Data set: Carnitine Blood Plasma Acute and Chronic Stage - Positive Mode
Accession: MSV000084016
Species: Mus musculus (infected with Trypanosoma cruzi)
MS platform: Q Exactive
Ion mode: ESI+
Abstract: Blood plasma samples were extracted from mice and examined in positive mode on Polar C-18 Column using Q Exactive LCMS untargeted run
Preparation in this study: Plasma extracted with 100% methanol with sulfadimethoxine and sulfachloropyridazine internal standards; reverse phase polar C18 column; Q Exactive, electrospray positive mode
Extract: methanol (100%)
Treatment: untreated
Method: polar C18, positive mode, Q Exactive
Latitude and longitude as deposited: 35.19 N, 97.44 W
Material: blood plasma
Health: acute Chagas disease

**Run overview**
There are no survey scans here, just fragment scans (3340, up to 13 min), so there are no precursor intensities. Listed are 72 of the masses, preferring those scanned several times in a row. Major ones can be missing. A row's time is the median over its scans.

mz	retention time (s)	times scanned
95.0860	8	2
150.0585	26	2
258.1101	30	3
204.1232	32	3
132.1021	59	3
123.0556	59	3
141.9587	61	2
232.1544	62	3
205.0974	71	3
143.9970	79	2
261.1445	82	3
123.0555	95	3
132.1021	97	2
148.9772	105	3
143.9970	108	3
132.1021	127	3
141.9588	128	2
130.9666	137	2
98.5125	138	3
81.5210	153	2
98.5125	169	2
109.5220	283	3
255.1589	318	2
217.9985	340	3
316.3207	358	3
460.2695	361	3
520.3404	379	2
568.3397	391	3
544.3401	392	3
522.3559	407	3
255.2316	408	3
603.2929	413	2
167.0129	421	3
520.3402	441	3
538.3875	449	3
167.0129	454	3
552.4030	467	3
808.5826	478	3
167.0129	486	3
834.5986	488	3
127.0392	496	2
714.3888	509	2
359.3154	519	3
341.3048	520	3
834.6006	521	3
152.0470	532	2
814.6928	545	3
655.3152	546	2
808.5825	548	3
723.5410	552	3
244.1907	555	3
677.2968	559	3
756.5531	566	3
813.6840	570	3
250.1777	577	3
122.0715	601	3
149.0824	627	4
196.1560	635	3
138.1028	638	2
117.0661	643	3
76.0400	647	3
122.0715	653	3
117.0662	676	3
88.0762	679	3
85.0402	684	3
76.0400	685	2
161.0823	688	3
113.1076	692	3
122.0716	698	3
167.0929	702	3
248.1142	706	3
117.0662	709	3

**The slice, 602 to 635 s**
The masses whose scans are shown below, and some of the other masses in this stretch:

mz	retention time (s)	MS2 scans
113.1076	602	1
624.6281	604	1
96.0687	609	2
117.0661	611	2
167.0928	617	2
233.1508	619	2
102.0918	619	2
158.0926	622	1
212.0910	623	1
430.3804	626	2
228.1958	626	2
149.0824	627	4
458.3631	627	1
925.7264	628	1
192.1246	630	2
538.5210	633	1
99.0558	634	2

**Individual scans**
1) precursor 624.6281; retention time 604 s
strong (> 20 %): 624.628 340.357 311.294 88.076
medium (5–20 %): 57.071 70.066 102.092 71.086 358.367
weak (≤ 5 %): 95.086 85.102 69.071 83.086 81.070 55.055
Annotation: Ion formula C40H82NO3+; adduct and structure open. (p = 0.99). Likely class: Fatty Acyls.
Assigned peaks: 57.071: C4H9+ | 69.071: C5H9+ | 70.066: C4H8N+ | 71.086: C5H11+ | 83.086: C6H11+ | 85.102: C6H13+ | 88.076: C4H10NO+ | 95.086: C7H11+ | 102.092: C5H12NO+ | 311.294: C20H39O2+ | 340.357: C22H46NO+ | 358.367: C22H48NO2+ | 624.628: precursor
Possible structures for C40H81NO3 [M+H]+ (probability): 2-[2-hydroxyethyl(octadecyl)amino]ethyl octadecanoate, CCCCCCCCCCCCCCCCCCN(CCO)CCOC(=O)CCCCCCCCCCCCCCCCC 0.48 | other 0.52

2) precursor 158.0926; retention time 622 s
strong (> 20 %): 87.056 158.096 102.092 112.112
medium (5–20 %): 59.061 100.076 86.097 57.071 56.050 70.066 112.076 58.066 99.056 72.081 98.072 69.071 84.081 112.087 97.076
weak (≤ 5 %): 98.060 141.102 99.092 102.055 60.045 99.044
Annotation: Ion formula C6H12N3O2+; adduct and structure open. (p = 0.98).
Assigned peaks: 56.050: C3H6N+ | 57.071: C4H9+ | 58.066: C3H8N+ | 59.061: C2H7N2+ (loss of C4H5NO2) | 60.045: C2H6NO+ (loss of C4H6N2O) | 69.071: C5H9+ (loss of CH3N3O2) | 70.066: C4H8N+ (loss of C2H4N2O2) | 72.081: C4H10N+ (loss of C2H2N2O2) | 84.081: C5H10N+ (loss of CH2N2O2) | 86.097: C5H12N+ (loss of CN2O2) | 87.056: C3H7N2O+ (loss of C3H5NO) | 97.076: C5H9N2+ (loss of CH3NO2) | 98.060: C5H8NO+ (loss of CH4N2O) | 98.072: C4H8N3+ (loss of C2H4O2) | 99.044: C5H7O2+ (loss of CH5N3) | 99.056: C4H7N2O+ (loss of C2H5NO) | 99.092: C5H11N2+ (loss of CHNO2) | 100.076: C5H10NO+ (loss of CH2N2O) | 102.055: C4H8NO2+ (loss of C2H4N2) | 102.092: C5H12NO+ (loss of CN2O) | 112.087: C5H10N3+ (loss of CH2O2)

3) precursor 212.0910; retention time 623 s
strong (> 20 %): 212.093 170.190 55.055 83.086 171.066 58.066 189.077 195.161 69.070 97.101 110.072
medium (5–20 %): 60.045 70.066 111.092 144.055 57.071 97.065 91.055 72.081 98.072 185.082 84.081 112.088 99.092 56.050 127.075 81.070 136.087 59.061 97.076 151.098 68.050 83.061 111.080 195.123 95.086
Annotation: By mass alone: 144.055 C8H6N3+, 136.087 C7H10N3+, 110.072 C5H8N3+, 97.101 C7H13+, 97.065 C6H9O+, 95.086 C7H11+, 91.055 C7H7+, 84.081 C5H10N+, 83.086 C6H11+, 83.061 C4H7N2+, 81.070 C6H9+, 72.081 C4H10N+, 70.066 C4H8N+, 69.070 C5H9+, 68.050 C4H6N+, 60.045 C2H6NO+, 59.061 C2H7N2+, 58.066 C3H8N+, 57.071 C4H9+, 56.050 C3H6N+, 55.055 C4H7+. Possible markers: 110.072 (histidine immonium), 91.055 (benzyl or tropylium), 84.081 (lysine or pipecolate immonium).

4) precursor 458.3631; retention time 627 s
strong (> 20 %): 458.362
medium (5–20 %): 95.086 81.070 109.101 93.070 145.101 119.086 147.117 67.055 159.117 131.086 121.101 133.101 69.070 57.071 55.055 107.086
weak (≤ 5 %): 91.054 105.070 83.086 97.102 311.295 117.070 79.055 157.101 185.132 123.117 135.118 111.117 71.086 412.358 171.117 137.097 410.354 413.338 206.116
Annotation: Ion formula C29H48NO3+; adduct and structure open. (p = 0.96).
Assigned peaks: 55.055: C4H7+ | 57.071: C4H9+ | 67.055: C5H7+ | 69.070: C5H9+ | 71.086: C5H11+ | 79.055: C6H7+ | 81.070: C6H9+ | 83.086: C6H11+ | 91.054: C7H7+ | 93.070: C7H9+ | 95.086: C7H11+ | 97.102: C7H13+ | 105.070: C8H9+ | 107.086: C8H11+ | 109.101: C8H13+ | 111.117: C8H15+ | 117.070: C9H9+ | 119.086: C9H11+ | 121.101: C9H13+ | 123.117: C9H15+ | 131.086: C10H11+ | 133.101: C10H13+ | 135.118: C10H15+ | 137.097: C9H13O+ | 145.101: C11H13+ | 147.117: C11H15+ | 157.101: C12H13+ | 159.117: C12H15+ | 171.117: C13H15+ | 185.132: C14H17+ | 311.295: C20H39O2+ | 412.358: C28H46NO+ (loss of CH2O2) | 458.362: precursor

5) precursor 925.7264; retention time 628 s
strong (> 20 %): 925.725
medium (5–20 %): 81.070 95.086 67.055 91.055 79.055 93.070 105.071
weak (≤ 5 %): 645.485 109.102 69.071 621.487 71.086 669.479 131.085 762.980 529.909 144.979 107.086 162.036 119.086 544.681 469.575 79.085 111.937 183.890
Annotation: Best ion formula, uncertain: C59H98NaO6+.
Assigned peaks: 67.055: C5H7+ | 69.071: C5H9+ | 71.086: C5H11+ | 79.055: C6H7+ | 81.070: C6H9+ | 91.055: C7H7+ | 93.070: C7H9+ | 95.086: C7H11+ | 105.071: C8H9+ | 107.086: C8H11+ | 109.102: C8H13+ | 119.086: C9H11+ | 131.085: C10H11+ | 645.485: C41H66NaO4+ | 925.725: precursor

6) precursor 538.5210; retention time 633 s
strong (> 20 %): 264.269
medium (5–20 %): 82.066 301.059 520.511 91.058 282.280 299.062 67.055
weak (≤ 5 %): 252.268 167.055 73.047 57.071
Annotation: Level 3: Cer 18:1;O2/16:0 | C34H67NO3 | [M+H]+. Double-bond positions are not determined.
Assigned peaks: 67.055: C5H7+ | 82.066: C5H8N+ | 252.268: C17H34N+ | 264.269: C18H34N+ | 282.280: C18H36NO+ | 520.511: C34H66NO2+ (loss of H2O)

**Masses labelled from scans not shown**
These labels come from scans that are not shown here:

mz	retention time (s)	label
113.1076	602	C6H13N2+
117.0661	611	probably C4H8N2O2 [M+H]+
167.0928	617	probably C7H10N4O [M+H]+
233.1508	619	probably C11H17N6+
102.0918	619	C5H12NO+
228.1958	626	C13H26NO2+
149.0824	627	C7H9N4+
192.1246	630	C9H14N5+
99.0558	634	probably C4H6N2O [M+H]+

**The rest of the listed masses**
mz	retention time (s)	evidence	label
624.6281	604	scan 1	C40H82NO3+
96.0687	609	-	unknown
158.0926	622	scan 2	C6H12N3O2+
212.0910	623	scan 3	unknown
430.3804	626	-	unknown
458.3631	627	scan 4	C29H48NO3+
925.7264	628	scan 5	tentatively C59H98NaO6+
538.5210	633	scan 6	Cer 18:1;O2/16:0, C34H67NO3 [M+H]+